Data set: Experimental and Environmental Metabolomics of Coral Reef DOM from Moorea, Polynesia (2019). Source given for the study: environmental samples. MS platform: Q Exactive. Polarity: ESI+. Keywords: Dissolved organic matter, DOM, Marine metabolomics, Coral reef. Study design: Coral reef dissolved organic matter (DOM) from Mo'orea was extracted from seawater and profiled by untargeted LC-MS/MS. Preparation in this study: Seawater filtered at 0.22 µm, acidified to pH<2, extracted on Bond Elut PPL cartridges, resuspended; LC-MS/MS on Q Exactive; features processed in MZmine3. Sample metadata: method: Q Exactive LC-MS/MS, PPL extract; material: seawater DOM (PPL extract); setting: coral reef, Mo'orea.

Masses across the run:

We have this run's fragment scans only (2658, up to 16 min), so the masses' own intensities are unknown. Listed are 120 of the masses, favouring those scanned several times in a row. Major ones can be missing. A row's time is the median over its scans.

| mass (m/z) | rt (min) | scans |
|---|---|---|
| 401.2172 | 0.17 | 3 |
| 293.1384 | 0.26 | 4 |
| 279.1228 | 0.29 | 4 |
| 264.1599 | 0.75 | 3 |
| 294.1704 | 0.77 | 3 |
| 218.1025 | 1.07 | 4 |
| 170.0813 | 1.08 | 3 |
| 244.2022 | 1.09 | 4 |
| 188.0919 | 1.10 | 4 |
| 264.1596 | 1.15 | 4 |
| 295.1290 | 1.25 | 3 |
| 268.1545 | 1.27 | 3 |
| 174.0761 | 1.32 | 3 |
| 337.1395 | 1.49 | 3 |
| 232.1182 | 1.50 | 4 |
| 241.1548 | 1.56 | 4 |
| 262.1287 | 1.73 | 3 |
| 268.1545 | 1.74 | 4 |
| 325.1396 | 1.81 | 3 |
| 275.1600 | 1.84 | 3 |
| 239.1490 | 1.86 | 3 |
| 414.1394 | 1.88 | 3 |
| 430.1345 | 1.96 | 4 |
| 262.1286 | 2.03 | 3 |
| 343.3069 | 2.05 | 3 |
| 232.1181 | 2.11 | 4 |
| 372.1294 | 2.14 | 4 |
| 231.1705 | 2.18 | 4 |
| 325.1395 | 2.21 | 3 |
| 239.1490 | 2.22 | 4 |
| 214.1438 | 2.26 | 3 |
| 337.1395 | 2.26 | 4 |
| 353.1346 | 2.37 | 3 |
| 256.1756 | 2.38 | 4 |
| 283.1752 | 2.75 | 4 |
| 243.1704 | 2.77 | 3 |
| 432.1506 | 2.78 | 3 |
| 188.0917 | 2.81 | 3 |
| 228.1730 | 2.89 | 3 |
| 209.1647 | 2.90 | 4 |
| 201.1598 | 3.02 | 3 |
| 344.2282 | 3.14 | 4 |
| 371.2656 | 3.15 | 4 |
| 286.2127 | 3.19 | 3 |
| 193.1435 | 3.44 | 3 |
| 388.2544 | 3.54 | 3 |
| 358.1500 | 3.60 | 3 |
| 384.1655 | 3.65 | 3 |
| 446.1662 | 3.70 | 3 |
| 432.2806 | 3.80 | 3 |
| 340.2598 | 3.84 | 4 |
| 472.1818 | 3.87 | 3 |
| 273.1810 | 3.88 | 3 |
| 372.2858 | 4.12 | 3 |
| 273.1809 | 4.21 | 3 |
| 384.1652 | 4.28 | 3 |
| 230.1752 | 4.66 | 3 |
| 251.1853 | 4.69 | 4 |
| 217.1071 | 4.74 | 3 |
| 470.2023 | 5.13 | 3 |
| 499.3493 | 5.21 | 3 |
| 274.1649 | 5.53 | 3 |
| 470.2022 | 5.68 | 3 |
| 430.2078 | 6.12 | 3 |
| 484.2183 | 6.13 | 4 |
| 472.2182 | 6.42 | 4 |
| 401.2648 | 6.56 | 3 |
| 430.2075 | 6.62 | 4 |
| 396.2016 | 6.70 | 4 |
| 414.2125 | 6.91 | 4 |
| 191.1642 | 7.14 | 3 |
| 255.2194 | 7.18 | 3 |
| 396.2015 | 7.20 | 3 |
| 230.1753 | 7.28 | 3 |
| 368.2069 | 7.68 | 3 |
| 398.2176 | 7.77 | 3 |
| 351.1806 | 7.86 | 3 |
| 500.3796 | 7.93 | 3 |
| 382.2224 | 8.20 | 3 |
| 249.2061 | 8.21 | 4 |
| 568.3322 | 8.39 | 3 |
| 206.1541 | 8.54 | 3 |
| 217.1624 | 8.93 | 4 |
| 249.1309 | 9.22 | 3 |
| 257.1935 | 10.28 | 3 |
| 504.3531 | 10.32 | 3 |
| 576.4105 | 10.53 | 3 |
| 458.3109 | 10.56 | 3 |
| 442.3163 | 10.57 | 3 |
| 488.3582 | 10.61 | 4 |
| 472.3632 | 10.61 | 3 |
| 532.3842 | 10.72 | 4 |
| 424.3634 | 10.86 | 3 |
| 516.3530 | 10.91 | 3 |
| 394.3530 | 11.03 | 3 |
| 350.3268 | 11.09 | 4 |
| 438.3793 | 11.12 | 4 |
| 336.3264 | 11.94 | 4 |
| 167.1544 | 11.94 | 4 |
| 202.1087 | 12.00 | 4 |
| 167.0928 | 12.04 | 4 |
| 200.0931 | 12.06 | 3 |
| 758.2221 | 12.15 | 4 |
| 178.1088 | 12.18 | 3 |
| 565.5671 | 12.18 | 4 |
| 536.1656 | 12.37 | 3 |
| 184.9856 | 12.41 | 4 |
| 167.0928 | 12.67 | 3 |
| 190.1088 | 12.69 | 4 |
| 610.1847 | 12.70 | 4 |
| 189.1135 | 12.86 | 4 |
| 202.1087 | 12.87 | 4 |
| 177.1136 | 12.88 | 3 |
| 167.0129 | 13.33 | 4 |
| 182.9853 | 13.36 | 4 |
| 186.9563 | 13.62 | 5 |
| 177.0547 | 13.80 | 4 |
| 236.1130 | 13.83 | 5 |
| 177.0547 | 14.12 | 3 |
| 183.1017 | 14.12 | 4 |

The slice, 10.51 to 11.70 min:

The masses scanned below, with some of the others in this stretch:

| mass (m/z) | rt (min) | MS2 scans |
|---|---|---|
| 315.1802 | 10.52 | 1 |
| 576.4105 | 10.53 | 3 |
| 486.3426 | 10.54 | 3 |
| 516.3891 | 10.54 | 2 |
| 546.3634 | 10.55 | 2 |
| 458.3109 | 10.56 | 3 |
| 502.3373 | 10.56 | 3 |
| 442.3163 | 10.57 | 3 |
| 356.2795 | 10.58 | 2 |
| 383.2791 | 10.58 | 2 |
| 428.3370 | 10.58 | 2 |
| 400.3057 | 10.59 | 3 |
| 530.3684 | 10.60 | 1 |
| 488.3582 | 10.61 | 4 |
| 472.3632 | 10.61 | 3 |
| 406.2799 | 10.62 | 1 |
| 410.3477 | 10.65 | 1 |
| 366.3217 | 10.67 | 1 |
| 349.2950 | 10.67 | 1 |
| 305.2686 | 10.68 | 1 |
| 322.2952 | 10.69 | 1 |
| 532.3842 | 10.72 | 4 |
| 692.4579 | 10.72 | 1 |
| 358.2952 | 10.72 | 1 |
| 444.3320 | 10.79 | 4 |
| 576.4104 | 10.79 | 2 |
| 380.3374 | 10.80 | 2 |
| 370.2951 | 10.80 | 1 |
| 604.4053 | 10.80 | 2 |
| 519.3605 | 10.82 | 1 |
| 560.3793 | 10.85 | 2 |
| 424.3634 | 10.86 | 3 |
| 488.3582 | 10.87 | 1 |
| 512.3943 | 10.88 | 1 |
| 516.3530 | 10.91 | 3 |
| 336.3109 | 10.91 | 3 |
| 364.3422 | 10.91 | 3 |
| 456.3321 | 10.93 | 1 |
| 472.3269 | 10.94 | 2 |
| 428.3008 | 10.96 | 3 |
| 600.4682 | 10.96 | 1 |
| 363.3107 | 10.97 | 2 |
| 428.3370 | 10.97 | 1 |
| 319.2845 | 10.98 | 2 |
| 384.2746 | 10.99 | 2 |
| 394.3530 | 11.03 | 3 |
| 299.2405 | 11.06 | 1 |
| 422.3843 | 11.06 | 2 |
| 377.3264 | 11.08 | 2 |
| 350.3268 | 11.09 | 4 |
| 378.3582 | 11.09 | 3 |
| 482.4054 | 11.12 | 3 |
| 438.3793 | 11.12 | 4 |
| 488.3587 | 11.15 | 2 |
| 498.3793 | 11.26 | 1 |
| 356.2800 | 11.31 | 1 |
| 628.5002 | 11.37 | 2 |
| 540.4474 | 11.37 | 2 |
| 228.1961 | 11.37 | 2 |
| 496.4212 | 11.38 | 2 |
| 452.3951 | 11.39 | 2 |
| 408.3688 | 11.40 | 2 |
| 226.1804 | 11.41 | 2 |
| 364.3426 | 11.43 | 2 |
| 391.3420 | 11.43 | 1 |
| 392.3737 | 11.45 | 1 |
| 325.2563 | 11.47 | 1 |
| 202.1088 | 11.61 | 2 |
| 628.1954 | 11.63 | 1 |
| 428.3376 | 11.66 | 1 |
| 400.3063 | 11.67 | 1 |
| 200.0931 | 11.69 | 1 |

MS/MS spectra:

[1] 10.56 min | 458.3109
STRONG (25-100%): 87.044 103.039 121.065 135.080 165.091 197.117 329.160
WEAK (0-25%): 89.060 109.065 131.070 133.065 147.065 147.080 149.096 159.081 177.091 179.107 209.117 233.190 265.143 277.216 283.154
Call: Ion C24H44NO7+, likely [M+NH4]+ of C24H40O7; structure open. Confidence 0.83.
Possible structures for C24H40O7 [M+NH4]+ (probability): CC(C)(C)CC(C)(C)c1ccc(OCCOCCOCCOCCOCC(=O)O)cc1 (in silico) 0.12; CCCCCC(C)(C)c1ccc(OCCOCCOCCOCCOCC(=O)O)cc1 0.10; other 0.78
Annotated peaks: 87.044 = C4H7O2+; 103.039 = C4H7O3+; 109.065 = C7H9O+; 121.065 = C8H9O+; 131.070 = C6H11O3+; 133.065 = C9H9O+; 135.080 = C9H11O+; 147.065 = C6H11O4+; 147.080 = C10H11O+; 149.096 = C10H13O+; 159.081 = C11H11O+; 165.091 = C10H13O2+; 177.091 = C11H13O2+; 179.107 = C11H15O2+; 197.117 = C11H17O3+; 209.117 = C12H17O3+; 233.190 = C16H25O+; 277.216 = C18H29O2+; 283.154 = C15H23O5+; 329.160 = C16H25O7+

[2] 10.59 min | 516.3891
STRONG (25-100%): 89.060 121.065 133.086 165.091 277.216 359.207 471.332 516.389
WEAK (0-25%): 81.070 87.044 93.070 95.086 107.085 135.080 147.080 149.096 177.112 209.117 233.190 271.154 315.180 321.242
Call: Ion C28H54NO7+, likely [M+NH4]+ of C28H50O7; structure open. Confidence 0.91.
Annotated peaks: 81.070 = C6H9+; 87.044 = C4H7O2+; 93.070 = C7H9+; 95.086 = C7H11+; 107.085 = C8H11+; 121.065 = C8H9O+; 135.080 = C9H11O+; 147.080 = C10H11O+; 149.096 = C10H13O+; 165.091 = C10H13O2+; 209.117 = C12H17O3+; 233.190 = C16H25O+; 271.154 = C14H23O5+; 277.216 = C18H29O2+; 315.180 = C16H27O6+; 359.207 = C18H31O7+; 471.332 = C26H47O7+; 516.389 = C28H54NO7+ precursor

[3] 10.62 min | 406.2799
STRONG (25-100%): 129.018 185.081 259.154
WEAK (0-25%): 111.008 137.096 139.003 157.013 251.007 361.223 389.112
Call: Ion C20H40NO7+, likely [M+NH4]+ of C20H36O7; structure open. Confidence 0.99.
Possible structures for C20H36O7 [M+NH4]+ (probability): CCCCCCOC(=O)C(O)(CC(=O)OCCCC)CC(=O)OCCCC 0.28; CCCCCCOC(=O)CC(O)(CC(=O)OCCCC)C(=O)OCCCC (in silico) 0.15; tributyl 2-ethoxypropane-1,2,3-tricarboxylate, CCCCOC(=O)CC(CC(=O)OCCCC)(OCC)C(=O)OCCCC 0.04; other 0.53
Annotated peaks: 129.018 = C5H5O4+; 137.096 = C9H13O+; 157.013 = C6H5O5+; 185.081 = C9H13O4+; 259.154 = C13H23O5+

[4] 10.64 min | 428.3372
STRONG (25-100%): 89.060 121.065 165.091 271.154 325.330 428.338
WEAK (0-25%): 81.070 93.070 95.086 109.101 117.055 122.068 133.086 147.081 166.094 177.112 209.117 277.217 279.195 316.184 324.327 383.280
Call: Ion C24H46NO5+, likely [M+NH4]+ of C24H42O5; structure open. Confidence 0.93.
Annotated peaks: 81.070 = C6H9+; 93.070 = C7H9+; 95.086 = C7H11+; 109.101 = C8H13+; 117.055 = C5H9O3+; 121.065 = C8H9O+; 147.081 = C10H11O+; 165.091 = C10H13O2+; 209.117 = C12H17O3+; 271.154 = C14H23O5+; 324.327 = C21H42NO+; 383.280 = C22H39O5+; 428.338 = C24H46NO5+ precursor

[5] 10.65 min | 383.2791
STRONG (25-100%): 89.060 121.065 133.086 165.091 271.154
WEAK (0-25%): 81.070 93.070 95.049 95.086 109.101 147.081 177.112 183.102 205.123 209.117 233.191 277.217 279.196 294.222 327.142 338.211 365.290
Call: Composition C22H39O5+; not identified further. May be an in-source fragment. Confidence 1.00.
Annotated peaks: 81.070 = C6H9+; 93.070 = C7H9+; 95.049 = C6H7O+; 95.086 = C7H11+; 109.101 = C8H13+; 121.065 = C8H9O+; 147.081 = C10H11O+; 165.091 = C10H13O2+; 183.102 = C10H15O3+; 205.123 = C13H17O2+; 209.117 = C12H17O3+; 233.191 = C16H25O+; 271.154 = C14H23O5+; 277.217 = C18H29O2+; 279.196 = C17H27O3+

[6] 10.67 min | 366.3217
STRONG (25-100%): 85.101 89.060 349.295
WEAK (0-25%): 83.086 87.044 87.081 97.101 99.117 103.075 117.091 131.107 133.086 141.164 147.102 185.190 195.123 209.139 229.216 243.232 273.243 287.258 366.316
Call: Ion C19H44NO5+, likely [M+NH4]+ of C19H40O5; structure open. Confidence 0.99.
Annotated peaks: 83.086 = C6H11+; 85.101 = C6H13+; 87.044 = C4H7O2+; 87.081 = C5H11O+; 97.101 = C7H13+; 99.117 = C7H15+; 103.075 = C5H11O2+; 117.091 = C6H13O2+; 131.107 = C7H15O2+; 141.164 = C10H21+; 147.102 = C7H15O3+; 185.190 = C12H25O+; 195.123 = C8H19O5+; 209.139 = C9H21O5+; 273.243 = C16H33O3+; 287.258 = C17H35O3+; 349.295 = C19H41O5+

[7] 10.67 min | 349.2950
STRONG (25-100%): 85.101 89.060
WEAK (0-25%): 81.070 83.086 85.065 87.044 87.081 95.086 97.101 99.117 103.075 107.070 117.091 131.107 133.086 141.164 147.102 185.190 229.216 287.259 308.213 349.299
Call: Elutes with scan 6, and together they fit one molecule, C19H40O5, as [M+NH4]+ there and [M+H]+ here. So this ion is probably C19H41O5+.
Annotated peaks: 83.086 = C6H11+; 85.101 = C6H13+; 87.044 = C4H7O2+; 87.081 = C5H11O+; 97.101 = C7H13+; 99.117 = C7H15+; 103.075 = C5H11O2+; 131.107 = C7H15O2+; 229.216 = C14H29O2+

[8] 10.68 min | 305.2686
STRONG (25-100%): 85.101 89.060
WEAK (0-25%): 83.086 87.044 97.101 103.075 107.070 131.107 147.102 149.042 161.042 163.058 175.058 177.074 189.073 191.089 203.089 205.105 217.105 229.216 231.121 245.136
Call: Ion C17H37O4+, likely [M+H]+ of C17H36O4; structure open. Confidence 0.98.
Possible structures for C17H36O4 [M+H]+ (probability): CCCCCCCCCCOCCOCCOCC(C)O (in silico) 0.17; CCCCCCCCCCOCCOCCOCCCO (in silico) 0.03; other 0.80
Annotated peaks: 83.086 = C6H11+; 85.101 = C6H13+; 87.044 = C4H7O2+; 97.101 = C7H13+; 131.107 = C7H15O2+

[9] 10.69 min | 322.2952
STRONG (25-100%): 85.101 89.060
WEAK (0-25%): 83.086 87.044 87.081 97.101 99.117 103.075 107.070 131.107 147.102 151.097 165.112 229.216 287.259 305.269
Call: Appears at about the same time as scan 8, and the two masses fit one molecule, C17H36O4, as [M+H]+ there and [M+NH4]+ here. The ion is then C17H40NO4+.
Possible structures for C17H36O4 [M+NH4]+ (probability): CCCCCCCCCCOCCOCCOCC(C)O (in silico) 0.16; other 0.84
Annotated peaks: 83.086 = C6H11+; 85.101 = C6H13+; 87.044 = C4H7O2+; 131.107 = C7H15O2+; 147.102 = C7H15O3+; 229.216 = C14H29O2+; 287.259 = C17H35O3+; 305.269 = C17H37O4+

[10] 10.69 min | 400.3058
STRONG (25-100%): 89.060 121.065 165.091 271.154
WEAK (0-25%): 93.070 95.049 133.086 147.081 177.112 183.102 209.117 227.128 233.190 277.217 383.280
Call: Likely Triton X-45(n=4), CC(C)(C)CC(C)(C)c1ccc(OCCOCCOCCOCCO)cc1 (C22H38O5, [M+NH4]+). Confidence 0.79.
Possible structures for C22H38O5 [M+NH4]+ (probability): Triton X-45(n=4), CC(C)(C)CC(C)(C)c1ccc(OCCOCCOCCOCCO)cc1 0.79; other 0.21
Annotated peaks: 93.070 = C7H9+; 121.065 = C8H9O+; 147.081 = C10H11O+; 165.091 = C10H13O2+; 209.117 = C12H17O3+; 271.154 = C14H23O5+ (piece *c1ccc(OCCOCCOCCOCCO)cc1); 383.280 = C22H39O5+

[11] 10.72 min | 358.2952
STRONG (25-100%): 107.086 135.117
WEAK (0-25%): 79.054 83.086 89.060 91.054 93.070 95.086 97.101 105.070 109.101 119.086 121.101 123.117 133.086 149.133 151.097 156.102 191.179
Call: Composition C20H40NO4+; not identified further. Confidence 0.95.
Annotated peaks: 83.086 = C6H11+; 93.070 = C7H9+; 107.086 = C8H11+; 109.101 = C8H13+; 119.086 = C9H11+; 121.101 = C9H13+; 135.117 = C10H15+; 149.133 = C11H17+; 151.097 = C6H15O4+; 191.179 = C14H23+

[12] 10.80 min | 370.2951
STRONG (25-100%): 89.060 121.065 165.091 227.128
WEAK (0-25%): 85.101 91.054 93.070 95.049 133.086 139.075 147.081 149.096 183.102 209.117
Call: Ion C21H40NO4+, likely [M+NH4]+ of C21H36O4; structure open. Confidence 0.99. Class: Phenol ethers.
Possible structures for C21H36O4 [M+NH4]+ (probability): CCCCCCC(C)(C)c1ccc(OCCOCCOCCO)cc1 0.29; other 0.71
Annotated peaks: 85.101 = C6H13+; 93.070 = C7H9+; 121.065 = C8H9O+; 139.075 = C8H11O2+; 147.081 = C10H11O+; 165.091 = C10H13O2+; 227.128 = C12H19O4+

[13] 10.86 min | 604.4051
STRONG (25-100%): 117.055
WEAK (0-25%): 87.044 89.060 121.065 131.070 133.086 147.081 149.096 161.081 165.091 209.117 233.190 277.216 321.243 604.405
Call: Ion C31H58NO10+, likely [M+NH4]+ of C31H54O10; structure open. Confidence 0.99. Class: Benzene and substituted derivatives.
Possible structures for C31H54O10 [M+NH4]+ (probability): COC(=O)COCCOCCOCCOCCOCCOCCOCCOc1ccc(C(C)(C)CC(C)(C)C)cc1 (in silico) 0.17; CCCCCCCCc1ccc(OCCOCCOCCOCCOCCOCCOCCOCC(=O)OC)cc1 0.10; other 0.73
Annotated peaks: 87.044 = C4H7O2+; 89.060 = C4H9O2+; 117.055 = C5H9O3+; 121.065 = C8H9O+; 133.086 = C6H13O3+; 147.081 = C10H11O+; 161.081 = C7H13O4+; 165.091 = C10H13O2+; 233.190 = C16H25O+; 277.216 = C18H29O2+; 604.405 = C31H58NO10+ precursor

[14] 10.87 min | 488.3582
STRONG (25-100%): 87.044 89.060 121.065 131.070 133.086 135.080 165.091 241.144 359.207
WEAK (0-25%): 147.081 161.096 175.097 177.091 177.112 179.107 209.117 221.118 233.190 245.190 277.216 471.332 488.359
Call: Composition C26H50NO7+; not identified further. Confidence 1.00.
Annotated peaks: 87.044 = C4H7O2+; 121.065 = C8H9O+; 131.070 = C6H11O3+; 135.080 = C9H11O+; 147.081 = C10H11O+; 161.096 = C11H13O+; 165.091 = C10H13O2+; 175.097 = C8H15O4+; 177.091 = C11H13O2+; 179.107 = C11H15O2+; 209.117 = C12H17O3+; 221.118 = C13H17O3+; 233.190 = C16H25O+; 241.144 = C13H21O4+; 245.190 = C17H25O+; 359.207 = C18H31O7+; 471.332 = C26H47O7+; 488.359 = C26H50NO7+ precursor

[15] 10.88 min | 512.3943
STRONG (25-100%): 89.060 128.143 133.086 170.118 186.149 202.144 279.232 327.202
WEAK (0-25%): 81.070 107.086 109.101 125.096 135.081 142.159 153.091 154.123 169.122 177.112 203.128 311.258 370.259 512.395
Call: Ion C29H54NO6+, likely [M+H]+ of C29H53NO6; structure open. This scan alone may not settle the call. Confidence 0.78.
Annotated peaks: 81.070 = C6H9+; 107.086 = C8H11+; 109.101 = C8H13+; 125.096 = C8H13O+; 128.143 = C8H18N+; 135.081 = C9H11O+; 142.159 = C9H20N+; 153.091 = C9H13O2+; 154.123 = C9H16NO+; 169.122 = C10H17O2+; 170.118 = C9H16NO2+; 186.149 = C10H20NO2+; 202.144 = C10H20NO3+; 203.128 = C10H19O4+; 279.232 = C18H31O2+; 311.258 = C19H35O3+; 370.259 = C20H36NO5+; 512.395 = C29H54NO6+ precursor

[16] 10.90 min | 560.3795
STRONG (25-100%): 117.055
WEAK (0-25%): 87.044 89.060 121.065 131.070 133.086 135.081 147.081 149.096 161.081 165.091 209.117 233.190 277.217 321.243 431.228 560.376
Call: Ion C29H54NO9+, likely [M+NH4]+ of C29H50O9; structure open. Confidence 0.99. Class: Benzene and substituted derivatives.
Possible structures for C29H50O9 [M+NH4]+ (probability): COC(=O)COCCOCCOCCOCCOCCOCCOc1ccc(C(C)(C)CC(C)(C)C)cc1 (in silico) 0.22; CCCCCCCCc1ccc(OCCOCCOCCOCCOCCOCCOCC(=O)OC)cc1 0.04; other 0.74
Annotated peaks: 87.044 = C4H7O2+; 89.060 = C4H9O2+; 117.055 = C5H9O3+; 121.065 = C8H9O+; 133.086 = C6H13O3+; 147.081 = C10H11O+; 161.081 = C7H13O4+; 165.091 = C10H13O2+; 233.190 = C16H25O+; 277.217 = C18H29O2+; 560.376 = C29H54NO9+ precursor

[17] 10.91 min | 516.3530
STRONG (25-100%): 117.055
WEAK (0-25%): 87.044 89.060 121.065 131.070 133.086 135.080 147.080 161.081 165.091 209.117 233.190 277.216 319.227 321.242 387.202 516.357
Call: Ion C27H50NO8+, likely [M+NH4]+ of C27H46O8; structure open. Confidence 1.00. Class: Benzene and substituted derivatives.
Possible structures for C27H46O8 [M+NH4]+ (probability): COC(=O)COCCOCCOCCOCCOCCOc1ccc(C(C)(C)CC(C)(C)C)cc1 (in silico) 0.23; other 0.77
Annotated peaks: 87.044 = C4H7O2+; 117.055 = C5H9O3+; 121.065 = C8H9O+; 147.080 = C10H11O+; 161.081 = C7H13O4+; 165.091 = C10H13O2+; 209.117 = C12H17O3+; 233.190 = C16H25O+; 277.216 = C18H29O2+; 387.202 = C19H31O8+; 516.357 = C27H50NO8+ precursor

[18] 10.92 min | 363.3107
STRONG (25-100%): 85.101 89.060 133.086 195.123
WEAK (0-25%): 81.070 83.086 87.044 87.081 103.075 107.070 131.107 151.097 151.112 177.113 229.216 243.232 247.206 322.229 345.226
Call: Tentatively 3,6,9,12-Tetraoxatetracosan-1-ol, CCCCCCCCCCCCOCCOCCOCCOCCO or a related isomer (C20H42O5, [M+H]+). Confidence 0.58. Class: Organooxygen compounds.
Possible structures for C20H42O5 [M+H]+ (probability): 3,6,9,12-Tetraoxatetracosan-1-ol, CCCCCCCCCCCCOCCOCCOCCOCCO 0.30; 2-[2-[2-[2-(3-methylundecoxy)ethoxy]ethoxy]ethoxy]ethanol, CCCCCCCCC(C)CCOCCOCCOCCOCCO 0.03; other 0.67
Annotated peaks: 85.101 = C6H13+; 87.044 = C4H7O2+; 103.075 = C5H11O2+; 107.070 = C4H11O3+; 131.107 = C7H15O2+; 151.097 = C6H15O4+; 195.123 = C8H19O5+

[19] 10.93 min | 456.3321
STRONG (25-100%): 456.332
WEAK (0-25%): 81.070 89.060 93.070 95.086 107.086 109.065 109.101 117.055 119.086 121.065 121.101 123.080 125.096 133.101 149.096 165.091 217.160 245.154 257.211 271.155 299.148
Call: Best ion formula, uncertain: C25H46NO6+. Confidence 0.86.
Annotated peaks: 81.070 = C6H9+; 93.070 = C7H9+; 95.086 = C7H11+; 107.086 = C8H11+; 109.065 = C7H9O+; 109.101 = C8H13+; 117.055 = C5H9O3+; 119.086 = C9H11+; 121.065 = C8H9O+; 121.101 = C9H13+; 123.080 = C8H11O+; 125.096 = C8H13O+; 133.101 = C10H13+; 149.096 = C10H13O+; 165.091 = C10H13O2+; 217.160 = C15H21O+; 245.154 = C16H21O2+; 257.211 = C15H29O3+; 271.155 = C14H23O5+; 299.148 = C15H23O6+; 456.332 = C25H46NO6+ precursor

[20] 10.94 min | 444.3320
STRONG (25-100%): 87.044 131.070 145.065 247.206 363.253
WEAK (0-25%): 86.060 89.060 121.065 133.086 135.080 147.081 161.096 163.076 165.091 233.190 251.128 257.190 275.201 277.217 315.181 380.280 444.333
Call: Composition C24H46NO6+; not identified further. This scan alone may not settle the call. Confidence 0.98.
Annotated peaks: 87.044 = C4H7O2+; 121.065 = C8H9O+; 131.070 = C6H11O3+; 135.080 = C9H11O+; 145.065 = C10H9O+; 147.081 = C10H11O+; 161.096 = C11H13O+; 163.076 = C10H11O2+; 165.091 = C10H13O2+; 233.190 = C16H25O+; 315.181 = C16H27O6+; 363.253 = C22H35O4+; 380.280 = C22H38NO4+; 444.333 = C24H46NO6+ precursor

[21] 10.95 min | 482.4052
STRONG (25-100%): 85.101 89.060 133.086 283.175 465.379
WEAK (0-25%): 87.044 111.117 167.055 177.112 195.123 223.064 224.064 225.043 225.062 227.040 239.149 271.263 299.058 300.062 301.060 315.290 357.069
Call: Ion C25H56NO7+, likely [M+NH4]+ of C25H52O7; structure open. Confidence 0.97.
Annotated peaks: 85.101 = C6H13+; 195.123 = C8H19O5+; 239.149 = C10H23O6+; 283.175 = C12H27O7+; 465.379 = C25H53O7+

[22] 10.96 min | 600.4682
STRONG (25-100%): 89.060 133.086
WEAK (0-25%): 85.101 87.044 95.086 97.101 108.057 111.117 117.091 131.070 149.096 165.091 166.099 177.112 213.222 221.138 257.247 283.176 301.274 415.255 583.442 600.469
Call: Ion C30H66NO10+, likely [M+NH4]+ of C30H62O10; structure open. Confidence 0.95.
Possible structures for C30H62O10 [M+NH4]+ (probability): CCCCCCCCCCOCC(C)OCC(C)OCCOCCOCCOCCOCCOCCOCCO 0.51; Polidocanol, CCCCCCCCCCCCOCCOCCOCCOCCOCCOCCOCCOCCOCCO 0.03; other 0.46
Annotated peaks: 85.101 = C6H13+; 87.044 = C4H7O2+; 89.060 = C4H9O2+; 117.091 = C6H13O2+; 133.086 = C6H13O3+; 177.112 = C8H17O4+; 257.247 = C16H33O2+; 301.274 = C18H37O3+; 415.255 = C18H39O10+; 583.442 = C30H63O10+; 600.469 = C30H66NO10+ precursor

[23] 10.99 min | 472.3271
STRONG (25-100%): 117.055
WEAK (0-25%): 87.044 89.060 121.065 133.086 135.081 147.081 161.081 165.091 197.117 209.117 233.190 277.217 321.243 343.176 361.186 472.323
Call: Ion C25H46NO7+, likely [M+NH4]+ of C25H42O7; structure open. Confidence 0.99.
Possible structures for C25H42O7 [M+NH4]+ (probability): COC(=O)COCCOCCOCCOCCOc1ccc(C(C)(C)CC(C)(C)C)cc1 (in silico) 0.21; CCCCCCCCc1ccc(OCCOCCOCCOCCOCC(=O)OC)cc1 0.04; other 0.75
Annotated peaks: 117.055 = C5H9O3+; 121.065 = C8H9O+; 135.081 = C9H11O+; 147.081 = C10H11O+; 161.081 = C7H13O4+; 165.091 = C10H13O2+; 209.117 = C12H17O3+; 233.190 = C16H25O+; 277.217 = C18H29O2+; 343.176 = C17H27O7+; 472.323 = C25H46NO7+ precursor

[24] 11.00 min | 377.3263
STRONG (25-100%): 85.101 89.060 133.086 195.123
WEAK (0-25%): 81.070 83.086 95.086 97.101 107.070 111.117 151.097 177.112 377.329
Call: Tentatively 2-[2-[2-(2-tridecoxyethoxy)ethoxy]ethoxy]ethanol, CCCCCCCCCCCCCOCCOCCOCCOCCO or a related isomer (C21H44O5, [M+H]+). Confidence 0.62. Class: Organooxygen compounds.
Annotated peaks: 85.101 = C6H13+; 107.070 = C4H11O3+; 151.097 = C6H15O4+; 195.123 = C8H19O5+; 377.329 = C21H45O5+ precursor

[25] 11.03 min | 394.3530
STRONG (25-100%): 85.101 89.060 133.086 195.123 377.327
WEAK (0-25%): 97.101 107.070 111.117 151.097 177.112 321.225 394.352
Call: Comes out with scan 24, and the two masses fit one molecule, C21H44O5, as [M+H]+ there and [M+NH4]+ here. So this ion is probably C21H48NO5+.
Possible structures for C21H44O5 [M+NH4]+ (probability): 2-[2-[2-(2-tridecoxyethoxy)ethoxy]ethoxy]ethanol, CCCCCCCCCCCCCOCCOCCOCCOCCO 0.13; 2-[2-[2-(2-tridecan-7-yloxyethoxy)ethoxy]ethoxy]ethanol, CCCCCCC(CCCCCC)OCCOCCOCCOCCO 0.06; CCCCCCCCCCCC(C)OCCOCCOCCOCCO (in silico) 0.04; other 0.77
Annotated peaks: 85.101 = C6H13+; 107.070 = C4H11O3+; 151.097 = C6H15O4+; 195.123 = C8H19O5+; 377.327 = C21H45O5+; 394.352 = C21H48NO5+ precursor

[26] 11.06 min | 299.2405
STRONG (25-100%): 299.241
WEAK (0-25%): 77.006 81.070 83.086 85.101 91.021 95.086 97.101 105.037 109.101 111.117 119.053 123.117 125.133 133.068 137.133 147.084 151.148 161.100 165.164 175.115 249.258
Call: Ion C18H35OS+, likely [M+H]+ of C18H34OS; structure open. Confidence 0.91.
Annotated peaks: 77.006 = C2H5OS+; 81.070 = C6H9+; 83.086 = C6H11+; 85.101 = C6H13+; 91.021 = C3H7OS+; 95.086 = C7H11+; 97.101 = C7H13+; 105.037 = C4H9OS+; 109.101 = C8H13+; 111.117 = C8H15+; 119.053 = C5H11OS+; 123.117 = C9H15+; 125.133 = C9H17+; 133.068 = C6H13OS+; 137.133 = C10H17+; 147.084 = C7H15OS+; 151.148 = C11H19+; 161.100 = C8H17OS+; 165.164 = C12H21+; 175.115 = C9H19OS+; 249.258 = C18H33+; 299.241 = C18H35OS+ precursor

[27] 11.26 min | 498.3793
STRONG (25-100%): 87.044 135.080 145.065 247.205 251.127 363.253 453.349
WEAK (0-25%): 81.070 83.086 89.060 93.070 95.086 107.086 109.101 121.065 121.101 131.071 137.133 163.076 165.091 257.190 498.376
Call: Ion C28H52NO6+, likely [M+NH4]+ of C28H48O6; structure open. This scan alone may not settle the call. Confidence 0.85.
Annotated peaks: 81.070 = C6H9+; 83.086 = C6H11+; 87.044 = C4H7O2+; 93.070 = C7H9+; 95.086 = C7H11+; 107.086 = C8H11+; 109.101 = C8H13+; 121.065 = C8H9O+; 121.101 = C9H13+; 131.071 = C6H11O3+; 135.080 = C9H11O+; 137.133 = C10H17+; 145.065 = C10H9O+; 163.076 = C10H11O2+; 165.091 = C10H13O2+; 247.205 = C17H27O+; 251.127 = C14H19O4+; 257.190 = C18H25O+; 498.376 = C28H52NO6+ precursor

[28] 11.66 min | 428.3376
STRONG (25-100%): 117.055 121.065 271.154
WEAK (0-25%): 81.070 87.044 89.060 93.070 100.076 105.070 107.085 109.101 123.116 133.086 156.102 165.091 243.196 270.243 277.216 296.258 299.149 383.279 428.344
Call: Best ion formula, uncertain: C24H46NO5+. The call may need more than this one scan. Confidence 0.68.
Annotated peaks: 81.070 = C6H9+; 87.044 = C4H7O2+; 93.070 = C7H9+; 105.070 = C8H9+; 107.085 = C8H11+; 109.101 = C8H13+; 117.055 = C5H9O3+; 121.065 = C8H9O+; 123.116 = C9H15+; 156.102 = C8H14NO2+; 165.091 = C10H13O2+; 243.196 = C14H27O3+; 270.243 = C16H32NO2+; 271.154 = C14H23O5+; 383.279 = C22H39O5+

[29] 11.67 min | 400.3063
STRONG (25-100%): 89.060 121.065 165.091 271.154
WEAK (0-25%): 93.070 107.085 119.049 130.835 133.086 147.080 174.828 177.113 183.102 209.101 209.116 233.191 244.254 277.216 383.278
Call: Likely Triton X-45(n=4), CC(C)(C)CC(C)(C)c1ccc(OCCOCCOCCOCCO)cc1 (C22H38O5, [M+NH4]+). Confidence 0.79.
Possible structures for C22H38O5 [M+NH4]+ (probability): Triton X-45(n=4), CC(C)(C)CC(C)(C)c1ccc(OCCOCCOCCOCCO)cc1 0.79; other 0.21
Annotated peaks: 93.070 = C7H9+; 121.065 = C8H9O+; 147.080 = C10H11O+; 165.091 = C10H13O2+; 183.102 = C10H15O3+; 271.154 = C14H23O5+ (piece *c1ccc(OCCOCCOCCOCCO)cc1)

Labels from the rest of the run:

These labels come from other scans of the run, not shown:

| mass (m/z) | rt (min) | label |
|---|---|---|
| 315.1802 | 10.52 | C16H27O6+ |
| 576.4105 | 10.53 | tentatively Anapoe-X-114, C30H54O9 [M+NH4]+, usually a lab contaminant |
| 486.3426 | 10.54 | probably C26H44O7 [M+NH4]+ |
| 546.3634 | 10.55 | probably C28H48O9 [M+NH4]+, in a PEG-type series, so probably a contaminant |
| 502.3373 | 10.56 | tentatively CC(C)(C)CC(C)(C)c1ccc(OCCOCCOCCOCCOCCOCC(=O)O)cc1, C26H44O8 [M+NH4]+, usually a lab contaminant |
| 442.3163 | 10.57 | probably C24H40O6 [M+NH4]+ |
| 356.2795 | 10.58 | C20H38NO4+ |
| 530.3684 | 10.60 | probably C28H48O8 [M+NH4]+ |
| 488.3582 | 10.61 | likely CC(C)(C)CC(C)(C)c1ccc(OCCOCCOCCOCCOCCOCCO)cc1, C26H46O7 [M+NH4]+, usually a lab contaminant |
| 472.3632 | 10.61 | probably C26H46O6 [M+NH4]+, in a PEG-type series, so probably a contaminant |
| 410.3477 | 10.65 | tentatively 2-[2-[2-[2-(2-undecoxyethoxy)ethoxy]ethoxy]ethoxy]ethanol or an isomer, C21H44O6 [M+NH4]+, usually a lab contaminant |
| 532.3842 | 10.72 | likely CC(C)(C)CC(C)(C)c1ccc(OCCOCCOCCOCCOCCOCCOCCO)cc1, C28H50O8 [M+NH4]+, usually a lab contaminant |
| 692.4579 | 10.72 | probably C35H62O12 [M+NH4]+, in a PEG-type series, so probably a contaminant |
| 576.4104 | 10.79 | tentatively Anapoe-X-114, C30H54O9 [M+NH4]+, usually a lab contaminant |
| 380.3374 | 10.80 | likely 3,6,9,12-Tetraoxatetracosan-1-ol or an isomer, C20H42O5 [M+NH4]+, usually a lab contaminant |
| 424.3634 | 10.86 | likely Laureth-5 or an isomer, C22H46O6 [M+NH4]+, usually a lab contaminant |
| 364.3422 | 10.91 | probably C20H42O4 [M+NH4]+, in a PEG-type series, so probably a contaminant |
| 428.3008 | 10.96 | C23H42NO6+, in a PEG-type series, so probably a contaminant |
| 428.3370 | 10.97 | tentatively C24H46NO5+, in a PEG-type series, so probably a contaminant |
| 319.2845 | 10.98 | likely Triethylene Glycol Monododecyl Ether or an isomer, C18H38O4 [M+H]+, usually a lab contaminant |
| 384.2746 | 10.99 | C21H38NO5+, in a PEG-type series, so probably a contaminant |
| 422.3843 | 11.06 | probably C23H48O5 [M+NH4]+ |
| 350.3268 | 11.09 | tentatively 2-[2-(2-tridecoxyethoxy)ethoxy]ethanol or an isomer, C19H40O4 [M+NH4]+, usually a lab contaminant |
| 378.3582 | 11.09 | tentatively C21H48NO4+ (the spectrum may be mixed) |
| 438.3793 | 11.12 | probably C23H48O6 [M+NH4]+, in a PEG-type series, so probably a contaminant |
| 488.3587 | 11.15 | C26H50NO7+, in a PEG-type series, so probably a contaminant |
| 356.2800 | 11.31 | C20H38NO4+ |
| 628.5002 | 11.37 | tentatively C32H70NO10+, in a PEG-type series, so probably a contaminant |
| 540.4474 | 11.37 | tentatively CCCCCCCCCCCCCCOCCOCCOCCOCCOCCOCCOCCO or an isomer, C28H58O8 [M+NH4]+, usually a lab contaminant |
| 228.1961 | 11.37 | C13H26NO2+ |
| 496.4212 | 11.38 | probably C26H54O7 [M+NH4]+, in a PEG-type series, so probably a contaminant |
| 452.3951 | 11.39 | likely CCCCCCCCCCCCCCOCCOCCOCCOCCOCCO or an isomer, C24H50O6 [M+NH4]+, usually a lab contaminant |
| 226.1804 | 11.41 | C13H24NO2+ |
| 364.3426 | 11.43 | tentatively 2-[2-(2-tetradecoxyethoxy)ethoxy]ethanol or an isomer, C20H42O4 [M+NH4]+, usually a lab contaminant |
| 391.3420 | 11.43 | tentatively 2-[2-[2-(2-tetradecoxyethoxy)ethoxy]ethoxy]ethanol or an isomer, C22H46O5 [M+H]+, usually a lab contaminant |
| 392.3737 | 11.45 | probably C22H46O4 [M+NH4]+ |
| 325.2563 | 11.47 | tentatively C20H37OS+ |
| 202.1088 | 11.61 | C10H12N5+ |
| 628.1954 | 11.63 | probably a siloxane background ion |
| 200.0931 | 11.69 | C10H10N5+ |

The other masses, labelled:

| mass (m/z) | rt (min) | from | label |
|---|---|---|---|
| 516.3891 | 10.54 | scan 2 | probably C28H50O7 [M+NH4]+, in a PEG-type series, so probably a contaminant |
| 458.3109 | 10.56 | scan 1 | probably C24H40O7 [M+NH4]+, in a PEG-type series, so probably a contaminant |
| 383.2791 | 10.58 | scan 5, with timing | probably [M+H]+ of the molecule that gives 400.3057 (likely Triton X-45(n=4)), usually a lab contaminant |
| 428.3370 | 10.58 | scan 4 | probably C24H42O5 [M+NH4]+, in a PEG-type series, so probably a contaminant |
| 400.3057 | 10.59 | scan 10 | likely Triton X-45(n=4), C22H38O5 [M+NH4]+, usually a lab contaminant |
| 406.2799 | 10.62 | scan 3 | probably C20H36O7 [M+NH4]+ |
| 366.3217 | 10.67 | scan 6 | probably C19H40O5 [M+NH4]+ |
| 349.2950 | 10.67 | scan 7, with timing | probably [M+H]+ of the molecule that gives 366.3217 (C19H40O5) |
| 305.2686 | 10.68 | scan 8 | probably C17H36O4 [M+H]+ |
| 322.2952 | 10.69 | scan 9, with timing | probably [M+NH4]+ of the molecule that gives 305.2686 (C17H36O4) |
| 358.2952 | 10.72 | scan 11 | C20H40NO4+ |
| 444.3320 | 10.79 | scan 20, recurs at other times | probably C24H46NO6+ (perhaps background, or a peak's tail) |
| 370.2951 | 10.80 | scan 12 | probably C21H36O4 [M+NH4]+ |
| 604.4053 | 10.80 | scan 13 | probably C31H54O10 [M+NH4]+, in a PEG-type series, so probably a contaminant |
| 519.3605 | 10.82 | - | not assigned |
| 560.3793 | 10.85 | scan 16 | probably C29H50O9 [M+NH4]+, in a PEG-type series, so probably a contaminant |
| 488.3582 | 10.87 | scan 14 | C26H50NO7+, in a PEG-type series, so probably a contaminant |
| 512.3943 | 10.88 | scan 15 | probably C29H53NO6 [M+H]+ |
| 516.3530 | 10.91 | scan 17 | probably C27H46O8 [M+NH4]+, in a PEG-type series, so probably a contaminant |
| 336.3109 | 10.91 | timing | probably [M+NH4]+ of the molecule that gives 319.2845 (likely Triethylene Glycol Monododecyl Ether or an isomer), usually a lab contaminant |
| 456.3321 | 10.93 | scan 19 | tentatively C25H46NO6+ |
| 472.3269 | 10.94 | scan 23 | probably C25H42O7 [M+NH4]+, in a PEG-type series, so probably a contaminant |
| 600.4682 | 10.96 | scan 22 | probably C30H62O10 [M+NH4]+ |
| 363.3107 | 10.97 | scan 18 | tentatively 3,6,9,12-Tetraoxatetracosan-1-ol or an isomer, C20H42O5 [M+H]+, usually a lab contaminant |
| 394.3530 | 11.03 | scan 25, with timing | probably [M+NH4]+ of the molecule that gives 377.3264 (C21H44O5), usually a lab contaminant |
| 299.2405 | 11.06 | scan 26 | probably C18H34OS [M+H]+ |
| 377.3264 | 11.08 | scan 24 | tentatively 2-[2-[2-(2-tridecoxyethoxy)ethoxy]ethoxy]ethanol or an isomer, C21H44O5 [M+H]+, usually a lab contaminant |
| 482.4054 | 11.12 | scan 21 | probably C25H52O7 [M+NH4]+, in a PEG-type series, so probably a contaminant |
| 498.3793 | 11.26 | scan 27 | probably C28H48O6 [M+NH4]+ |
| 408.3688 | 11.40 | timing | probably [M+NH4]+ of the molecule that gives 391.3420 (C22H46O5), usually a lab contaminant |
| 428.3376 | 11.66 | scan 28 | tentatively C24H46NO5+ |
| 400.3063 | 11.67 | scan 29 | likely Triton X-45(n=4), C22H38O5 [M+NH4]+, usually a lab contaminant |

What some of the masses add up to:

- At 10.59 min, 2 masses probably come from one molecule, likely Triton X-45(n=4) (C22H38O5), usually a lab contaminant: 400.3057 [M+NH4]+ and 383.2791 [M+H]+.
- At 10.67 min, 2 masses probably come from one molecule, C19H40O5: 366.3217 [M+NH4]+ and 349.2950 [M+H]+.
- At 10.68 min, 2 masses probably come from one molecule, C17H36O4: 305.2686 [M+H]+ and 322.2952 [M+NH4]+.
- At 10.98 min, 2 masses probably come from one molecule, likely Triethylene Glycol Monododecyl Ether or an isomer (C18H38O4), usually a lab contaminant: 319.2845 [M+H]+ and 336.3109 [M+NH4]+.
- At 11.08 min, 2 masses probably come from one molecule, tentatively 2-[2-[2-(2-tridecoxyethoxy)ethoxy]ethoxy]ethanol or an isomer (C21H44O5), usually a lab contaminant: 377.3264 [M+H]+ and 394.3530 [M+NH4]+.
- At 11.43 min, 2 masses probably come from one molecule, tentatively 2-[2-[2-(2-tetradecoxyethoxy)ethoxy]ethoxy]ethanol or an isomer (C22H46O5), usually a lab contaminant: 391.3420 [M+H]+ and 408.3688 [M+NH4]+.